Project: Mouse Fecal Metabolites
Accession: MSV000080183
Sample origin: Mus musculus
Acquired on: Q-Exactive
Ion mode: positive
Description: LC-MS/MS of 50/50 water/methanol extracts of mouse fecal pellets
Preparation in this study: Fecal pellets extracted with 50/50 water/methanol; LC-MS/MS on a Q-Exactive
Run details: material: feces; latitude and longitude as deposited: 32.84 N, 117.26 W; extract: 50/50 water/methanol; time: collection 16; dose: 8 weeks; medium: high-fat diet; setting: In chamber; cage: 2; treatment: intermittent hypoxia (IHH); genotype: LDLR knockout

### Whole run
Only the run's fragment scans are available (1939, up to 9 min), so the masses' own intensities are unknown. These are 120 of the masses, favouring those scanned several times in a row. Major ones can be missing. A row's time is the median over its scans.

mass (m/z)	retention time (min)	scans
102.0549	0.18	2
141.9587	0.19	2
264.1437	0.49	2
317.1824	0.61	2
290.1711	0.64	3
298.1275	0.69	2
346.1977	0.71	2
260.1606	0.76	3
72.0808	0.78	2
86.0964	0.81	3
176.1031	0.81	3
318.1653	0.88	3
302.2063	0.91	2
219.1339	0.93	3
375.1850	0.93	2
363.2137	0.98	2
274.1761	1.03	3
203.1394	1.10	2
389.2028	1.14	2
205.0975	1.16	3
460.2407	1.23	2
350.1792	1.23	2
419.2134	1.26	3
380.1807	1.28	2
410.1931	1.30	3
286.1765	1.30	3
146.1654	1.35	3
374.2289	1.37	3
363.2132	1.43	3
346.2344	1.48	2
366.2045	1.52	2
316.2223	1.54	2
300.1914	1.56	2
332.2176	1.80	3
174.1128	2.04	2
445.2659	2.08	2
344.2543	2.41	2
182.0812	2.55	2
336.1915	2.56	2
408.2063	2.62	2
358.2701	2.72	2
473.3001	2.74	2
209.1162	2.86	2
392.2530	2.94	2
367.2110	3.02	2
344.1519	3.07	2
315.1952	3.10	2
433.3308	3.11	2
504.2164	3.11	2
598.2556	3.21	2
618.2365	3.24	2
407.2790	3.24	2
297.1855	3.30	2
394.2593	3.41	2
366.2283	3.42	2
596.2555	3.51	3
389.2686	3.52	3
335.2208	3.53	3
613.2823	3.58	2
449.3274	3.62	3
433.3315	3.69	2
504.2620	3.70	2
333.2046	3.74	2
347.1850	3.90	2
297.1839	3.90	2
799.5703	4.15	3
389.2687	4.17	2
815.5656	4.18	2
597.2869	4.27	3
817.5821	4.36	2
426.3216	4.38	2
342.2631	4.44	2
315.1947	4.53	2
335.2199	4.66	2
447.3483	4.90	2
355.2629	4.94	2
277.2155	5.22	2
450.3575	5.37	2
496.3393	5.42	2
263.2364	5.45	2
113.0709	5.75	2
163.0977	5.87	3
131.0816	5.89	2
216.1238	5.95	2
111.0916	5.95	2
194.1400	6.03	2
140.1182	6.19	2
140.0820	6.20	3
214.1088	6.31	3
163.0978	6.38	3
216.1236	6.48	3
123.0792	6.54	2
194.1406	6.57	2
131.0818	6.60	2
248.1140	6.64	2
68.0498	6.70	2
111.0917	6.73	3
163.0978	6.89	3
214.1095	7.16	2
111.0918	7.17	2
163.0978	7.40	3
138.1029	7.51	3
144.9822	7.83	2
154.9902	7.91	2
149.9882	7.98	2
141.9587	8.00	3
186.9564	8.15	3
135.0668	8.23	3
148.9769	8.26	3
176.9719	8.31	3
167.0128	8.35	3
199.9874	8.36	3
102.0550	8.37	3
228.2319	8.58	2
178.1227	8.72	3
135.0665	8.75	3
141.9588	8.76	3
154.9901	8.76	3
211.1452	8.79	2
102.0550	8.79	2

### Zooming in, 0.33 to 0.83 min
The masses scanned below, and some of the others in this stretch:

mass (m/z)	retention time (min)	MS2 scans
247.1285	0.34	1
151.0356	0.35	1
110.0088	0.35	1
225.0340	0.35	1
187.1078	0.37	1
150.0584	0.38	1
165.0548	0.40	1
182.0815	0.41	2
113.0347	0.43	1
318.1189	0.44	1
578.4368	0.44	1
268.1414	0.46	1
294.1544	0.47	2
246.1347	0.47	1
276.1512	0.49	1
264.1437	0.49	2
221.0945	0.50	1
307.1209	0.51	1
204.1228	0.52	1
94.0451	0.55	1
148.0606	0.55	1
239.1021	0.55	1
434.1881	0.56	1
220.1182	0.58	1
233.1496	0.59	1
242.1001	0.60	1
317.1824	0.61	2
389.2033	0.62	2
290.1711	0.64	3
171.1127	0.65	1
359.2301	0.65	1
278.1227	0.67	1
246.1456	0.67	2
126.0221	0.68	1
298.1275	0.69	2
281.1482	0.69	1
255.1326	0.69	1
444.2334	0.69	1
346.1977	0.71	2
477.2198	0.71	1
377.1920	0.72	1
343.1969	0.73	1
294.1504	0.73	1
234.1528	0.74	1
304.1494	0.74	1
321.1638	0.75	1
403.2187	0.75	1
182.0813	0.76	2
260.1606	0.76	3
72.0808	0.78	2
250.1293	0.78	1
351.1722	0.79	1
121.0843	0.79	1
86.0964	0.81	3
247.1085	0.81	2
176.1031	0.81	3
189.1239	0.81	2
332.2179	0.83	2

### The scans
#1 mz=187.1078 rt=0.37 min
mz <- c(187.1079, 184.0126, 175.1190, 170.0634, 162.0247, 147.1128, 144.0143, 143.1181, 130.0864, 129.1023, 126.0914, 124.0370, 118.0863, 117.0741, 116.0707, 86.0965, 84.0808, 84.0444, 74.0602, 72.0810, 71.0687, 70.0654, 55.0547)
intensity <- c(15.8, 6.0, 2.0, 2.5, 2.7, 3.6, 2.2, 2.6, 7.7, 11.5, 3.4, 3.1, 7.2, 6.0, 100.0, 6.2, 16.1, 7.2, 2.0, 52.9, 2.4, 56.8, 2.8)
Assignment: Likely Alanyl-proline, CC(N)C(=O)N1CCCC1C(=O)O or a close isomer (C8H14N2O3, [M+H]+). Estimated probability 0.73.
Peaks: m/z 187.1079 precursor; m/z 130.0864 C6H12NO2+ loss of C2H3NO; m/z 129.1023 C6H13N2O+ loss of C2H2O2; m/z 118.0863 C5H12NO2+ loss of C3H3NO; m/z 116.0707 C5H10NO2+ loss of C3H5NO; m/z 86.0965 C5H12N+ loss of C3H3NO3; m/z 84.0808 C5H10N+ loss of C3H5NO3; m/z 84.0444 C4H6NO+ loss of C4H9NO2; m/z 72.0810 C4H10N+ loss of C4H5NO3; m/z 70.0654 C4H8N+ loss of C4H7NO3

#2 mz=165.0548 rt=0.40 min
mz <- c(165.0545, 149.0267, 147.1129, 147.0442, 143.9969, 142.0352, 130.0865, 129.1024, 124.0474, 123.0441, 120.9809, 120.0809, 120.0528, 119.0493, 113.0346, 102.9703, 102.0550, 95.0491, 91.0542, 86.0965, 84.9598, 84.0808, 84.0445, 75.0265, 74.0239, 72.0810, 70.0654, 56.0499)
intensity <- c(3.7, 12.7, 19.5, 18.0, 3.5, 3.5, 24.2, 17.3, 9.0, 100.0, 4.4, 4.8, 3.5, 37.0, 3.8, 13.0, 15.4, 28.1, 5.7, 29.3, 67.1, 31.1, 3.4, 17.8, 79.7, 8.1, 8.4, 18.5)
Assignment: Precursor loses H2O to 147.0442, C2H2O to 123.0441, CH2O2 to 119.0493. Fragments with one fitting formula: 102.0550 C4H8NO2+, 91.0542 C7H7+, 86.0965 C5H12N+, 56.0499 C3H6N+. Possible markers: 86.0965 (leucine or isoleucine immonium).

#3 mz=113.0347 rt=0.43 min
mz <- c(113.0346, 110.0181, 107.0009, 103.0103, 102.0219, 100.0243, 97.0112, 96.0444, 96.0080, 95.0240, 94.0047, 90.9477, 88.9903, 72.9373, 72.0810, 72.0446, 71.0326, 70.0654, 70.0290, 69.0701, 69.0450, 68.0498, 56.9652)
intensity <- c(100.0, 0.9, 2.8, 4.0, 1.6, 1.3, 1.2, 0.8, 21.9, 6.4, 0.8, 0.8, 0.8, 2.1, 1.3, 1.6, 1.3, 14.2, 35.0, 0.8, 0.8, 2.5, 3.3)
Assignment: Tentatively Uracil, O=c1cc[nH]c(=O)[nH]1 (C4H4N2O2, [M+H]+). Estimated probability 0.51.
Peaks: m/z 113.0346 precursor; m/z 96.0080 C4H2NO2+ loss of NH3; m/z 95.0240 C4H3N2O+ loss of H2O; m/z 70.0290 C3H4NO+ loss of HNCO
Structure candidates for C4H4N2O2 [M+H]+, most likely first: Uracil, O=c1cc[nH]c(=O)[nH]1, p=0.51; 4-iminooxazin-3-one, N=c1cco[nH]c1=O, p=0.03; something else, p=0.46

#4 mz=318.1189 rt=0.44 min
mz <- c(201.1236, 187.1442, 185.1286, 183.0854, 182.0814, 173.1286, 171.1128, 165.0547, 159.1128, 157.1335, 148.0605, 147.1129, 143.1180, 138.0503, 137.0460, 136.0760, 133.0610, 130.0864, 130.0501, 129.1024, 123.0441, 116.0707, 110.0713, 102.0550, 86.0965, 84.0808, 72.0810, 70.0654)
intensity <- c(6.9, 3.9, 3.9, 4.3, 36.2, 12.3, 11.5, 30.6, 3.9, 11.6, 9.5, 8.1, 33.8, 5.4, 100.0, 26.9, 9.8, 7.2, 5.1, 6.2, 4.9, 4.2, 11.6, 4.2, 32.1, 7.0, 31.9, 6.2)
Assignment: Fragments with one fitting formula: 130.0501 C5H8NO3+, 86.0965 C5H12N+, 84.0808 C5H10N+, 72.0810 C4H10N+, 70.0654 C4H8N+. Possible markers: 86.0965 (leucine or isoleucine immonium).

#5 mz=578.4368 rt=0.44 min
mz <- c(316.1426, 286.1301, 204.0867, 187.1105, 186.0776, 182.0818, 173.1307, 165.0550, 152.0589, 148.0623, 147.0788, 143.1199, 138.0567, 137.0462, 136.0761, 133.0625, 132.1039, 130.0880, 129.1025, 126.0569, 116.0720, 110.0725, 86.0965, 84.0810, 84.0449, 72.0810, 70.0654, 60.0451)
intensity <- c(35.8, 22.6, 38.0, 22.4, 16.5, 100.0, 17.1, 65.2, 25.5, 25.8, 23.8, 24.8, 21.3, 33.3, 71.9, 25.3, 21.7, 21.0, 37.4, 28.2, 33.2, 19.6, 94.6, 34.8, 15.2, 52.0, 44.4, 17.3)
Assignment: Fragments with one fitting formula: 86.0965 C5H12N+, 84.0810 C5H10N+, 84.0449 C4H6NO+, 72.0810 C4H10N+, 70.0654 C4H8N+, 60.0451 C2H6NO+. Possible markers: 86.0965 (leucine or isoleucine immonium), 84.0810 (lysine or pipecolate immonium), 84.0449 (glutamate or glutamine fragment).

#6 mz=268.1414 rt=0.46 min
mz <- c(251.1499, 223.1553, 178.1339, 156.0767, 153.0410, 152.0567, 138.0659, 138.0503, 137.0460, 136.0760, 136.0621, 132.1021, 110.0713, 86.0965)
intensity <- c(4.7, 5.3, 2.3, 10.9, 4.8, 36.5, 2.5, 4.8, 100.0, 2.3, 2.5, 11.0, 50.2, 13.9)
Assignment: C11H18N5O3+; most likely C11H17N5O3 as [M+H]+. No structure assigned. A better scan would help confirm this. Estimated probability 0.79.
Peaks: m/z 156.0767 C6H10N3O2+ loss of C5H8N2O; m/z 153.0410 C5H5N4O2+ loss of C6H13NO; m/z 152.0567 C5H6N5O+ loss of C6H12O2; m/z 137.0460 C5H5N4O+ loss of C6H13NO2; m/z 132.1021 C6H14NO2+ loss of C5H4N4O; m/z 110.0713 C5H8N3+ loss of C6H10N2O3; m/z 86.0965 C5H12N+ loss of C6H6N4O3

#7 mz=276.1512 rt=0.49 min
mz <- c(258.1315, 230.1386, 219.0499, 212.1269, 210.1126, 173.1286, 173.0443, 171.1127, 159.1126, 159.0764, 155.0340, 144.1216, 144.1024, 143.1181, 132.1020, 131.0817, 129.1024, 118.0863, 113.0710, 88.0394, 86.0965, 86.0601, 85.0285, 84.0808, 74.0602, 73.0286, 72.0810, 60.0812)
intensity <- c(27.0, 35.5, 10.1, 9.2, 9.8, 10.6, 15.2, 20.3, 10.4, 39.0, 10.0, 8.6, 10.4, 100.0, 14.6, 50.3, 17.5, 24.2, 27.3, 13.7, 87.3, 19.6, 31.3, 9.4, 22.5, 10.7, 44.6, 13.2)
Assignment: Fragments with one fitting formula: 118.0863 C5H12NO2+, 86.0965 C5H12N+, 84.0808 C5H10N+, 74.0602 C3H8NO+, 73.0286 C3H5O2+, 72.0810 C4H10N+, 60.0812 C3H10N+. Possible markers: 86.0965 (leucine or isoleucine immonium).

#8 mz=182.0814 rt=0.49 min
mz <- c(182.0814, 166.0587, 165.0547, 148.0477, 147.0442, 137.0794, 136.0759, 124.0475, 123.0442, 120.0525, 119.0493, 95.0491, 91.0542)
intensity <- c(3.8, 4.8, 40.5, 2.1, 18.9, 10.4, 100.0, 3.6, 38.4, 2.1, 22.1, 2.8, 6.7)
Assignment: [M+H]+, C9H11NO3, NC(Cc1ccc(O)cc1)C(=O)O, Tyrosine [level 2] A positional isomer or stereoisomer could give the same spectrum.
Peaks: m/z 182.0814 precursor; m/z 165.0547 C9H9O3+ loss of NH3; m/z 147.0442 C9H7O2+ loss of H2O + NH3; m/z 136.0759 C8H10NO+ loss of CH2O2; m/z 123.0442 C7H7O2+ loss of C2H5NO; m/z 119.0493 C8H7O+ loss of CH5NO2; m/z 95.0491 C6H7O+ loss of C3H5NO2; m/z 91.0542 C7H7+ loss of C2H5NO3

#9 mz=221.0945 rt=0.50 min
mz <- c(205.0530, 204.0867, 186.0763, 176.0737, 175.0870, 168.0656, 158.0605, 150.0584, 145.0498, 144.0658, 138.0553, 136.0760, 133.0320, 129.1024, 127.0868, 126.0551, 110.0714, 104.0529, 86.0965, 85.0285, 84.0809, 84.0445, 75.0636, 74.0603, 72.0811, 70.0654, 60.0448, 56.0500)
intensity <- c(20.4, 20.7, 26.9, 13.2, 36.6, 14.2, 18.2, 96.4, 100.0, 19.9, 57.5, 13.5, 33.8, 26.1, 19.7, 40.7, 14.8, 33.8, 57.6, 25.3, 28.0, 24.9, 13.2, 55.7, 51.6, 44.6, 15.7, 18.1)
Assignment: C8H17N2O3S+; most likely C8H16N2O3S as [M+H]+. No structure assigned. A better scan would help confirm this. Estimated probability 0.92.
Peaks: m/z 176.0737 C7H14NO2S+ loss of CH3NO; m/z 150.0584 C5H12NO2S+ loss of C3H5NO; m/z 144.0658 C6H10NO3+ loss of C2H7NS; m/z 138.0553 C7H8NO2+; m/z 136.0760 C8H10NO+; m/z 133.0320 C5H9O2S+ loss of C3H8N2O; m/z 129.1024 C6H13N2O+ loss of C2H4O2S; m/z 127.0868 C6H11N2O+ loss of C2H6O2S; m/z 126.0551 C6H8NO2+; m/z 104.0529 C4H10NS+ loss of C4H7NO3; m/z 86.0965 C5H12N+ loss of C3H5NO3S; m/z 85.0285 C4H5O2+ loss of C4H12N2OS; m/z 84.0809 C5H10N+ loss of C3H7NO3S; m/z 84.0445 C4H6NO+ loss of C4H11NO2S; m/z 74.0603 C3H8NO+ loss of C5H9NO2S; m/z 72.0811 C4H10N+ loss of C4H7NO3S; m/z 70.0654 C4H8N+ loss of C4H9NO3S; m/z 60.0448 C2H6NO+ loss of C6H11NO2S; m/z 56.0500 C3H6N+ loss of C5H11NO3S

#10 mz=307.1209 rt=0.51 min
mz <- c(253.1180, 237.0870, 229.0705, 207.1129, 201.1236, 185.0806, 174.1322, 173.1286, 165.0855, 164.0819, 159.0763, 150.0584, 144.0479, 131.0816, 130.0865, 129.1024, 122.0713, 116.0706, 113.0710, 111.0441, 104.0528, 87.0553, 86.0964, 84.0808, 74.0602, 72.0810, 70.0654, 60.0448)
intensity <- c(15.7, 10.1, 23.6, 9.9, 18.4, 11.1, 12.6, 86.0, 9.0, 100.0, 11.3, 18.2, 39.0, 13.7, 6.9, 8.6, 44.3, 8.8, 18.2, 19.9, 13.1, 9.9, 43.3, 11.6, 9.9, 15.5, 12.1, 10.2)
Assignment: C14H19N4O2S+; most likely C14H19N4O2S as [M]+. No structure assigned. A better scan would help confirm this. Estimated probability 0.84.
Peaks: m/z 229.0705 C11H9N4O2+; m/z 207.1129 C11H15N2O2+ loss of C3H4N2S; m/z 164.0819 C8H10N3O+ loss of C6H9NOS; m/z 150.0584 C5H12NO2S+ loss of C9H7N3; m/z 144.0479 C6H10NOS+ loss of C8H9N3O; m/z 131.0816 C5H11N2O2+ loss of C9H8N2S; m/z 130.0865 C6H12NO2+ loss of C8H7N3S; m/z 129.1024 C6H13N2O+ loss of C8H6N2OS; m/z 122.0713 C6H8N3+ loss of C8H11NO2S; m/z 116.0706 C5H10NO2+ loss of C9H9N3S; m/z 113.0710 C5H9N2O+ loss of C9H10N2OS; m/z 111.0441 C6H7O2+ loss of C8H12N4S; m/z 104.0528 C4H10NS+; m/z 87.0553 C3H7N2O+; m/z 86.0964 C5H12N+; m/z 84.0808 C5H10N+; m/z 74.0602 C3H8NO+; m/z 72.0810 C4H10N+; m/z 70.0654 C4H8N+; m/z 60.0448 C2H6NO+
Structure candidates for C14H19N4O2S [M]+, most likely first: CC(=O)Nc1nc(C)ncc1C[n+]1csc(CCO)c1C (in silico), p=0.16; CC(=O)OCCc1sc[n+](Cc2cnc(C)nc2N)c1C, p=0.06; something else, p=0.78

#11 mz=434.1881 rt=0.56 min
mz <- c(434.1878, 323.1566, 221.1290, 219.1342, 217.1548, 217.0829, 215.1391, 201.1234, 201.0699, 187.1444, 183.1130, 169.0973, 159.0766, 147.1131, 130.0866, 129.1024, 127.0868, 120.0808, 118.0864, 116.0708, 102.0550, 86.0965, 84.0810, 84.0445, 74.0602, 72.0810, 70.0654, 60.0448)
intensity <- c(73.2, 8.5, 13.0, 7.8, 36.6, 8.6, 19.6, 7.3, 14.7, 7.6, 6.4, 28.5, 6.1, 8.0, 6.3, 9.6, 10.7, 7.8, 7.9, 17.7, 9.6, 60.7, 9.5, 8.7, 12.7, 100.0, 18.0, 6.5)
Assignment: C17H32N5O4S2+; most likely C17H31N5O4S2 as [M+H]+. No structure assigned. A better scan would help confirm this. Estimated probability 0.81.
Peaks: m/z 434.1878 precursor; m/z 323.1566 C12H27N4O2S2+ loss of C5H5NO2; m/z 221.1290 C12H17N2O2+; m/z 219.1342 C9H19N2O4+; m/z 217.1548 C10H21N2O3+; m/z 217.0829 C9H17N2S2+; m/z 215.1391 C10H19N2O3+; m/z 201.1234 C9H17N2O3+; m/z 187.1444 C9H19N2O2+; m/z 183.1130 C9H15N2O2+; m/z 169.0973 C8H13N2O2+; m/z 159.0766 C6H11N2O3+; m/z 147.1131 C6H15N2O2+; m/z 130.0866 C6H12NO2+; m/z 129.1024 C6H13N2O+; m/z 127.0868 C6H11N2O+; m/z 120.0808 C8H10N+; m/z 118.0864 C5H12NO2+; m/z 116.0708 C5H10NO2+; m/z 102.0550 C4H8NO2+; m/z 86.0965 C5H12N+; m/z 84.0810 C5H10N+; m/z 84.0445 C4H6NO+; m/z 74.0602 C3H8NO+; m/z 72.0810 C4H10N+; m/z 70.0654 C4H8N+; m/z 60.0448 C2H6NO+

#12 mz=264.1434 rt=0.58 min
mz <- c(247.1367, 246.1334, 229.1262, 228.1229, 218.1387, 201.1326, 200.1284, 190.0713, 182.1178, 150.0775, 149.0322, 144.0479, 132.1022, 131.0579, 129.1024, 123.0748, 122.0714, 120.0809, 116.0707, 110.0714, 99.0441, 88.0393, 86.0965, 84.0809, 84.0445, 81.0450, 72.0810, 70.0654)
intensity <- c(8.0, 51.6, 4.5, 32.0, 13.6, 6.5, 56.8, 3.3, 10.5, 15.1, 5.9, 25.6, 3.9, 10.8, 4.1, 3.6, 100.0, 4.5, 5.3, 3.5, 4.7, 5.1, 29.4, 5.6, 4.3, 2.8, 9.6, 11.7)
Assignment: Ion formula probably C11H22NO6+. Estimated probability 0.89.
Peaks: m/z 246.1334 C11H20NO5+ loss of H2O; m/z 228.1229 C11H18NO4+ loss of 2 H2O; m/z 218.1387 C10H20NO4+ loss of CH2O2; m/z 200.1284 C10H18NO3+ loss of CH2O2 + H2O; m/z 182.1178 C10H16NO2+; m/z 120.0809 C8H10N+; m/z 116.0707 C5H10NO2+ loss of C6H12O4; m/z 99.0441 C5H7O2+ loss of C6H15NO4; m/z 88.0393 C3H6NO2+ loss of C8H16O4; m/z 86.0965 C5H12N+ loss of C6H10O6; m/z 84.0809 C5H10N+ loss of C6H12O6; m/z 84.0445 C4H6NO+ loss of C7H16O5; m/z 72.0810 C4H10N+ loss of C7H12O6; m/z 70.0654 C4H8N+ loss of C7H14O6

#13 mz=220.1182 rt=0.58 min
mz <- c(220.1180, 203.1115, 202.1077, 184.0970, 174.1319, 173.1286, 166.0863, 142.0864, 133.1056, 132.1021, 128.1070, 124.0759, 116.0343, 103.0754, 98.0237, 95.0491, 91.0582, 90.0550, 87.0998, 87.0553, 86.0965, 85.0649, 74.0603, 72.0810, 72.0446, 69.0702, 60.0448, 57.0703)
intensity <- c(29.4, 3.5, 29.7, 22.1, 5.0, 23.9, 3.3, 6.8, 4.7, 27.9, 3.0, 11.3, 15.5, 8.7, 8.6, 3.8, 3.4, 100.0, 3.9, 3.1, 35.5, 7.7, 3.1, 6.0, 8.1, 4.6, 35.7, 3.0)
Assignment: Formula C9H17NO5, ion [M+H]+. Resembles pantothenic acid (CC(C)(CO)C(O)C(=O)NCCC(=O)O) but not peak for peak; possibly an isomer.
Peaks: m/z 220.1180 precursor; m/z 202.1077 C9H16NO4+ loss of H2O; m/z 184.0970 C9H14NO3+ loss of 2 H2O; m/z 166.0863 C9H12NO2+ loss of 3 H2O; m/z 142.0864 C7H12NO2+ loss of C2H6O3; m/z 124.0759 C7H10NO+; m/z 116.0343 C4H6NO3+ loss of C5H12O2; m/z 103.0754 C5H11O2+ loss of C4H7NO3; m/z 98.0237 C4H4NO2+; m/z 95.0491 C6H7O+; m/z 90.0550 C3H8NO2+ loss of C6H10O3; m/z 86.0965 C5H12N+ loss of C4H6O5; m/z 85.0649 C5H9O+ loss of C4H9NO4; m/z 72.0446 C3H6NO+ loss of C6H12O4; m/z 69.0702 C5H9+ loss of C4H9NO5; m/z 57.0703 C4H9+ loss of C5H9NO5

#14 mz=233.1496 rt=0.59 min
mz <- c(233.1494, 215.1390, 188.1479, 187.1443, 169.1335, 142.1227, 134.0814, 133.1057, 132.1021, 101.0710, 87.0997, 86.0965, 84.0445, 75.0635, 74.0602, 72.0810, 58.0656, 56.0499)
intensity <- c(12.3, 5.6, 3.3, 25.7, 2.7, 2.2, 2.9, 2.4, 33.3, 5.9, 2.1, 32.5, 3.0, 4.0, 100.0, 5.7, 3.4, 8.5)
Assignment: C10H21N2O4+; most likely C10H20N2O4 as [M+H]+. No structure assigned. Estimated probability 0.98.
Peaks: m/z 233.1494 precursor; m/z 215.1390 C10H19N2O3+ loss of H2O; m/z 187.1443 C9H19N2O2+ loss of CH2O2; m/z 132.1021 C6H14NO2+ loss of C4H7NO2; m/z 101.0710 C4H9N2O+ loss of C6H12O3; m/z 86.0965 C5H12N+ loss of C5H9NO4; m/z 74.0602 C3H8NO+ loss of C7H13NO3; m/z 72.0810 C4H10N+ loss of C6H11NO4; m/z 56.0499 C3H6N+ loss of C7H15NO4

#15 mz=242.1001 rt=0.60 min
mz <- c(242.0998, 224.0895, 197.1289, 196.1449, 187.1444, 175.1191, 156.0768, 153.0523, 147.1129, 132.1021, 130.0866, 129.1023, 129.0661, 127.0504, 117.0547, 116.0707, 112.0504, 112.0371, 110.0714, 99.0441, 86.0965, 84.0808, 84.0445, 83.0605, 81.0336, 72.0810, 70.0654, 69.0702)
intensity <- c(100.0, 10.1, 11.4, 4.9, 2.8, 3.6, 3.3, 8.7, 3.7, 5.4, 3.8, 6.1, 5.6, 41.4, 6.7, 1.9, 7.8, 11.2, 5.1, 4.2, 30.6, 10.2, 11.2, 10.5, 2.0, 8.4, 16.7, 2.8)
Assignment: Comes out with scan 13, and the two masses fit one molecule, C9H17NO5, as [M+H]+ there and [M+Na]+ here. So this ion is probably C9H17NNaO5+.
Peaks: m/z 242.0998 precursor; m/z 224.0895 C9H15NNaO4+ loss of H2O; m/z 153.0523 C6H10NaO3+ loss of C3H7NO2; m/z 132.1021 C6H14NO2+ loss of C3H3NaO3; m/z 130.0866 C6H12NO2+ loss of C3H5NaO3; m/z 117.0547 C5H9O3+ loss of C4H8NNaO2; m/z 116.0707 C5H10NO2+ loss of C4H7NaO3; m/z 112.0371 C3H7NNaO2+ loss of C6H10O3; m/z 99.0441 C5H7O2+ loss of C4H10NNaO3; m/z 86.0965 C5H12N+ loss of C4H5NaO5; m/z 84.0808 C5H10N+ loss of C4H7NaO5; m/z 84.0445 C4H6NO+ loss of C5H11NaO4; m/z 81.0336 C5H5O+; m/z 72.0810 C4H10N+ loss of C5H7NaO5; m/z 70.0654 C4H8N+ loss of C5H9NaO5; m/z 69.0702 C5H9+ loss of C4H8NNaO5

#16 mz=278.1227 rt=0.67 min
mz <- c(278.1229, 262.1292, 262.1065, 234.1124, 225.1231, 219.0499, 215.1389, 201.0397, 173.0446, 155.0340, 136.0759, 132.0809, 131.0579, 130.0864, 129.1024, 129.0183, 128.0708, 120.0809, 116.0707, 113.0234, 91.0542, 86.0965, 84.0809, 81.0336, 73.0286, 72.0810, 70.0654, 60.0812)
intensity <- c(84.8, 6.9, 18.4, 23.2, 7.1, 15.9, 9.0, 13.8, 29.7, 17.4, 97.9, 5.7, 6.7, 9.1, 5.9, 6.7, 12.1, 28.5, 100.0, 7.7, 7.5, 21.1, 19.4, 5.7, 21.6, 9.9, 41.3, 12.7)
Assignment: Ion formula probably C11H20NO7+. Estimated probability 0.86.
Peaks: m/z 278.1229 precursor; m/z 219.0499 C8H11O7+ loss of C3H9N; m/z 201.0397 C8H9O6+; m/z 173.0446 C7H9O5+ loss of C4H11NO2; m/z 136.0759 C8H10NO+; m/z 132.0809 C9H10N+; m/z 130.0864 C6H12NO2+ loss of C5H8O5; m/z 129.0183 C5H5O4+ loss of C6H15NO3; m/z 128.0708 C6H10NO2+ loss of C5H10O5; m/z 120.0809 C8H10N+; m/z 116.0707 C5H10NO2+ loss of C6H10O5; m/z 113.0234 C5H5O3+ loss of C6H15NO4; m/z 91.0542 C7H7+; m/z 86.0965 C5H12N+ loss of C6H8O7; m/z 84.0809 C5H10N+ loss of C6H10O7; m/z 81.0336 C5H5O+ loss of C6H15NO6; m/z 73.0286 C3H5O2+; m/z 72.0810 C4H10N+; m/z 70.0654 C4H8N+; m/z 60.0812 C3H10N+

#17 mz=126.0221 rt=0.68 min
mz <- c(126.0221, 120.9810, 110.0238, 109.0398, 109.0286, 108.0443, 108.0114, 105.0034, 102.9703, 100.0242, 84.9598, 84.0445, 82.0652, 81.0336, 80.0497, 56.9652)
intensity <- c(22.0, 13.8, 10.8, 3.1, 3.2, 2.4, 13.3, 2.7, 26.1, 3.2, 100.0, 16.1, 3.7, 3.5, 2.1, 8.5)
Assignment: The ion is C2H8NO3S+. Some main peaks are unassigned, so the spectrum may be mixed.

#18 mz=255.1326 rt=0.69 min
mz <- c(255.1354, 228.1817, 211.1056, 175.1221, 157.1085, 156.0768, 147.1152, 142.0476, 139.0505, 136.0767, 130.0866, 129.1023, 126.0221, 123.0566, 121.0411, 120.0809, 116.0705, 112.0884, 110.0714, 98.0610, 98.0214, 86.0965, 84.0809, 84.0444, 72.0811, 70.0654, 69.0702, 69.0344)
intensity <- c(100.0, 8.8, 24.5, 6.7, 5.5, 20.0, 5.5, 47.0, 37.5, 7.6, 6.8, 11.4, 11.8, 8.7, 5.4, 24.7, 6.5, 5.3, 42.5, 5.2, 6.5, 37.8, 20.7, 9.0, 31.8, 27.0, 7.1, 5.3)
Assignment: Ion formula probably C12H19N2O4+. A better scan would help confirm this. Estimated probability 0.73.
Peaks: m/z 255.1354 precursor; m/z 175.1221 C11H15N2+ loss of CH4O4; m/z 139.0505 C6H7N2O2+ loss of C6H12O2; m/z 136.0767 C8H10NO+ loss of C4H9NO3; m/z 130.0866 C6H12NO2+ loss of C6H7NO2; m/z 129.1023 C6H13N2O+ loss of C6H6O3; m/z 120.0809 C8H10N+ loss of C4H9NO4; m/z 116.0705 C5H10NO2+ loss of C7H9NO2; m/z 98.0610 C5H8NO+ loss of C7H11NO3; m/z 86.0965 C5H12N+ loss of C7H7NO4; m/z 84.0809 C5H10N+ loss of C7H9NO4; m/z 84.0444 C4H6NO+ loss of C8H13NO3; m/z 72.0811 C4H10N+ loss of C8H9NO4; m/z 70.0654 C4H8N+ loss of C8H11NO4; m/z 69.0702 C5H9+ loss of C7H10N2O4; m/z 69.0344 C4H5O+ loss of C8H14N2O3

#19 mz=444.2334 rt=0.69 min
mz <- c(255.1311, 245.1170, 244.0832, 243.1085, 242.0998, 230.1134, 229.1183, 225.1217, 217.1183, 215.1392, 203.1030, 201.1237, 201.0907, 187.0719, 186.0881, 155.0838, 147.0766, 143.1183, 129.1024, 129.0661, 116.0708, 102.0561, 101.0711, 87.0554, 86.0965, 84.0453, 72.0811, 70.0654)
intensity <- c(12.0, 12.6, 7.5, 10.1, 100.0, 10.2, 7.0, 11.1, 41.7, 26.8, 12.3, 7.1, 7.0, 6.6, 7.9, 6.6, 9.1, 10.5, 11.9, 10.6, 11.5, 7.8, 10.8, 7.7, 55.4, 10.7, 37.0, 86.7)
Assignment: Formula candidates: C20H34N3O8+ 0.11. Fragments with one fitting formula: 116.0708 C5H10NO2+, 102.0561 C4H8NO2+, 101.0711 C4H9N2O+, 87.0554 C3H7N2O+, 86.0965 C5H12N+, 84.0453 C4H6NO+, 72.0811 C4H10N+, 70.0654 C4H8N+. Possible markers: 86.0965 (leucine or isoleucine immonium), 70.0654 (proline immonium).

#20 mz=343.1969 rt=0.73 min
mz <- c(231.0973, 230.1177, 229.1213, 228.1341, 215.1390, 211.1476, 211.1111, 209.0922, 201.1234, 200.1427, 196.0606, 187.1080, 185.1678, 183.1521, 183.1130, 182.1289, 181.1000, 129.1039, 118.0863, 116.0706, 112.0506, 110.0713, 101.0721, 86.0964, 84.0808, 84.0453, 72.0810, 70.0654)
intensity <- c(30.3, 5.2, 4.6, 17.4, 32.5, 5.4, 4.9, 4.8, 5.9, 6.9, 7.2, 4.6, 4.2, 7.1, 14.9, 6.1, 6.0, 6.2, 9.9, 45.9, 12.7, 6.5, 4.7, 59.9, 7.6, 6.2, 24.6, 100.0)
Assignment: Tentatively Leu-Asn-Pro, CC(C)CC(N)C(=O)NC(CC(N)=O)C(=O)N1CCCC1C(=O)O or a related isomer (C15H26N4O5, [M+H]+). Estimated probability 0.52.
Peaks: m/z 231.0973 C9H15N2O5+ loss of C6H12N2; m/z 230.1177 C14H16NO2+; m/z 228.1341 C10H18N3O3+ loss of C5H9NO2; m/z 215.1390 C10H19N2O3+ loss of C5H8N2O2; m/z 209.0922 C10H13N2O3+ loss of C5H14N2O2; m/z 201.1234 C9H17N2O3+ loss of C6H10N2O2; m/z 200.1427 C14H18N+; m/z 196.0606 C9H10NO4+ loss of C6H17N3O; m/z 187.1080 C8H15N2O3+ loss of C7H12N2O2; m/z 183.1130 C9H15N2O2+ loss of C6H12N2O3; m/z 182.1289 C9H16N3O+ loss of C6H11NO4; m/z 118.0863 C5H12NO2+; m/z 116.0706 C5H10NO2+; m/z 112.0506 C4H6N3O+; m/z 110.0713 C5H8N3+; m/z 101.0721 C4H9N2O+; m/z 86.0964 C5H12N+; m/z 84.0808 C5H10N+; m/z 84.0453 C4H6NO+; m/z 72.0810 C4H10N+; m/z 70.0654 C4H8N+
Structure candidates for C15H26N4O5 [M+H]+, most likely first: Leu-Asn-Pro, CC(C)CC(N)C(=O)NC(CC(N)=O)C(=O)N1CCCC1C(=O)O, p=0.12; Ile-Asn-Pro, CCC(C)C(N)C(=O)NC(CC(N)=O)C(=O)N1CCCC1C(=O)O, p=0.06; something else, p=0.82

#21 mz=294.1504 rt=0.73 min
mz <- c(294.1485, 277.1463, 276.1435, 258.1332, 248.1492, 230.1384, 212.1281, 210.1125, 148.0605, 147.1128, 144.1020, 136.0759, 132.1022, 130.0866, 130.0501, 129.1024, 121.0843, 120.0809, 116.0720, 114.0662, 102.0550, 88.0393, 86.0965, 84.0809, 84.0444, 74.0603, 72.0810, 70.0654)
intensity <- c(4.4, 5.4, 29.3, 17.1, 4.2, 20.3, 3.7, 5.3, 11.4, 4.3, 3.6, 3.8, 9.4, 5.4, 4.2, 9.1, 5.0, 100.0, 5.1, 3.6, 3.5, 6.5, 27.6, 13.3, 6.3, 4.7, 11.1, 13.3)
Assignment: Formula candidates: C19H20NO2+ 0.56; C16H24NO2S+ 0.08. If right, neutral C19H19NO2, [M+H]+. If C19H20NO2+: fragments: 130.0866 C6H12NO2+, 120.0809 C8H10N+, 88.0393 C3H6NO2+, 86.0965 C5H12N+, 84.0809 C5H10N+, 84.0444 C4H6NO+, 74.0603 C3H8NO+, 72.0810 C4H10N+, 70.0654 C4H8N+.

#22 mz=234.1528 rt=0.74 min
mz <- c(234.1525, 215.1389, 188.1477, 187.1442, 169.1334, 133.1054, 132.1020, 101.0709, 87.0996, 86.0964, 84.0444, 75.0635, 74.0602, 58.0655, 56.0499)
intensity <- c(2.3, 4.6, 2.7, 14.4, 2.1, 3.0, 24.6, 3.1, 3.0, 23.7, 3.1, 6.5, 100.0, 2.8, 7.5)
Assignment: Tentatively Ile-Thr, CCC(C)C(N)C(=O)NC(C(=O)O)C(C)O or a related isomer (C10H20N2O4, [M+H]+). The selected precursor is its M+1 isotope peak. Estimated probability 0.50.

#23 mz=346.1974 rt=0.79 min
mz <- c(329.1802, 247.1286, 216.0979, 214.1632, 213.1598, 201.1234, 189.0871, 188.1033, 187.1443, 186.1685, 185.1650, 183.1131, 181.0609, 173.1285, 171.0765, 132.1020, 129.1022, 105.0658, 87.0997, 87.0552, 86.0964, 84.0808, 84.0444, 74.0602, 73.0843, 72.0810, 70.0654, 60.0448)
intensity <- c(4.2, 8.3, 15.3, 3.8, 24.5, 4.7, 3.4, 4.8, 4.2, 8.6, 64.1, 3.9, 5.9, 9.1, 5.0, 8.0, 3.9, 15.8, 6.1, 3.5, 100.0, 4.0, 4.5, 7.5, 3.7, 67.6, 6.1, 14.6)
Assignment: C15H28N3O6+; most likely C15H27N3O6 as [M+H]+. No structure assigned. Estimated probability 0.99.
Peaks: m/z 247.1286 C10H19N2O5+ loss of C5H9NO; m/z 216.0979 C8H14N3O4+ loss of C7H14O2; m/z 213.1598 C11H21N2O2+ loss of C4H7NO4; m/z 201.1234 C9H17N2O3+ loss of C6H11NO3; m/z 188.1033 C7H14N3O3+ loss of C8H14O3; m/z 187.1443 C9H19N2O2+ loss of C6H9NO4; m/z 185.1650 C10H21N2O+ loss of C5H7NO5; m/z 181.0609 C8H9N2O3+; m/z 173.1285 C8H17N2O2+ loss of C7H11NO4; m/z 171.0765 C7H11N2O3+ loss of C8H17NO3; m/z 132.1020 C6H14NO2+; m/z 105.0658 C3H9N2O2+; m/z 86.0964 C5H12N+; m/z 84.0808 C5H10N+; m/z 84.0444 C4H6NO+; m/z 74.0602 C3H8NO+; m/z 72.0810 C4H10N+; m/z 70.0654 C4H8N+; m/z 60.0448 C2H6NO+
Structure candidates for C15H27N3O6 [M+H]+, most likely first: Val-Leu-Asp, CC(C)CC(NC(=O)C(N)C(C)C)C(=O)NC(CC(=O)O)C(=O)O, p=0.11; Val-Ile-Asp, CCC(C)C(NC(=O)C(N)C(C)C)C(=O)NC(CC(=O)O)C(=O)O, p=0.05; Leu-Val-Asp, CC(C)CC(N)C(=O)NC(C(=O)NC(CC(=O)O)C(=O)O)C(C)C, p=0.03; something else, p=0.81

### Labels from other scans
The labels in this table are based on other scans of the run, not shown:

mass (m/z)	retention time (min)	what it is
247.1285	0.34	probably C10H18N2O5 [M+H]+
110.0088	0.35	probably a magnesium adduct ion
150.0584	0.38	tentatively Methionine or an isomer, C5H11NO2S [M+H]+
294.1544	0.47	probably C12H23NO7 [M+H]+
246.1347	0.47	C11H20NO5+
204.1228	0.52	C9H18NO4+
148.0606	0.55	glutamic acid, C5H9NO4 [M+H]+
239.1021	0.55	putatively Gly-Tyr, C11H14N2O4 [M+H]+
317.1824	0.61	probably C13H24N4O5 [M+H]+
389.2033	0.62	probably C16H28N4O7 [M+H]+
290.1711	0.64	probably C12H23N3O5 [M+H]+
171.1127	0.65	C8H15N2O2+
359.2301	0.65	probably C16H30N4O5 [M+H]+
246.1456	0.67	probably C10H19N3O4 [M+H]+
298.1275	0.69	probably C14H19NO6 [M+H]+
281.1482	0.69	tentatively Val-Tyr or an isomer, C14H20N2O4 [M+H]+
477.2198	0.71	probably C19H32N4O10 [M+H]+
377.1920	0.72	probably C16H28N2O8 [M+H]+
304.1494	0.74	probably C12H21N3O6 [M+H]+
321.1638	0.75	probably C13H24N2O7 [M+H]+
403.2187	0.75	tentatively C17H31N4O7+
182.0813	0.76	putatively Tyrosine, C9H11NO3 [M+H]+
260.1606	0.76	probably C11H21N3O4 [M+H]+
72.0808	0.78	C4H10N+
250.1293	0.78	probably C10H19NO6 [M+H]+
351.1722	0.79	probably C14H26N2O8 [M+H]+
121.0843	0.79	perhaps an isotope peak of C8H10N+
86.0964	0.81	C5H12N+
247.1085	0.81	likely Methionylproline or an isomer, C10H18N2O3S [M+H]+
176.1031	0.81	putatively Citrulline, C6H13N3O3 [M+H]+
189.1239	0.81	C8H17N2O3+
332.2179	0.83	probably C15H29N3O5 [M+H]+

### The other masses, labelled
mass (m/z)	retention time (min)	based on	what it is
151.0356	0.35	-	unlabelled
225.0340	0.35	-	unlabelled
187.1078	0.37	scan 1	likely Alanyl-proline or an isomer, C8H14N2O3 [M+H]+
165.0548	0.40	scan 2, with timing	probably [M+H-NH3]+ of the molecule that gives 182.0815 (putatively Tyrosine)
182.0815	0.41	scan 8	putatively Tyrosine, C9H11NO3 [M+H]+
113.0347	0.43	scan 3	tentatively Uracil, C4H4N2O2 [M+H]+
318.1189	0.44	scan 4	unlabelled
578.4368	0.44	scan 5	unlabelled
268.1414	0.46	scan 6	probably C11H17N5O3 [M+H]+
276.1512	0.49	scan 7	unlabelled
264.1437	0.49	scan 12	tentatively C11H22NO6+
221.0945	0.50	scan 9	probably C8H16N2O3S [M+H]+
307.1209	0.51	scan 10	probably C14H19N4O2S [M]+
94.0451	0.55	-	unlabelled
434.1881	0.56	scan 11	probably C17H31N5O4S2 [M+H]+
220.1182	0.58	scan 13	tentatively pantothenic acid or an isomer, C9H17NO5 [M+H]+
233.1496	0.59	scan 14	probably C10H20N2O4 [M+H]+
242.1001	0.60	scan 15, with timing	probably [M+Na]+ of the molecule that gives 220.1182 (tentatively pantothenic acid or an isomer)
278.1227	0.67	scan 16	tentatively C11H20NO7+
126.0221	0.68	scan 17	probably C2H8NO3S+ (the spectrum may be mixed)
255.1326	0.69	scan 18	tentatively C12H19N2O4+
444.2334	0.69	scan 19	unlabelled
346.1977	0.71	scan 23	probably C15H27N3O6 [M+H]+
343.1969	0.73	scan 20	tentatively Leu-Asn-Pro or an isomer, C15H26N4O5 [M+H]+
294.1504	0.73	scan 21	unlabelled
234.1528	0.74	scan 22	perhaps an isotope peak of C10H21N2O4+

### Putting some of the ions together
- At 0.41 min, 2 masses probably come from one molecule, putatively Tyrosine (C9H11NO3): 182.0815 [M+H]+ and 165.0548 [M+H-NH3]+.
- At 0.58 min, 2 masses probably come from one molecule, tentatively pantothenic acid or an isomer (C9H17NO5): 220.1182 [M+H]+ and 242.1001 [M+Na]+.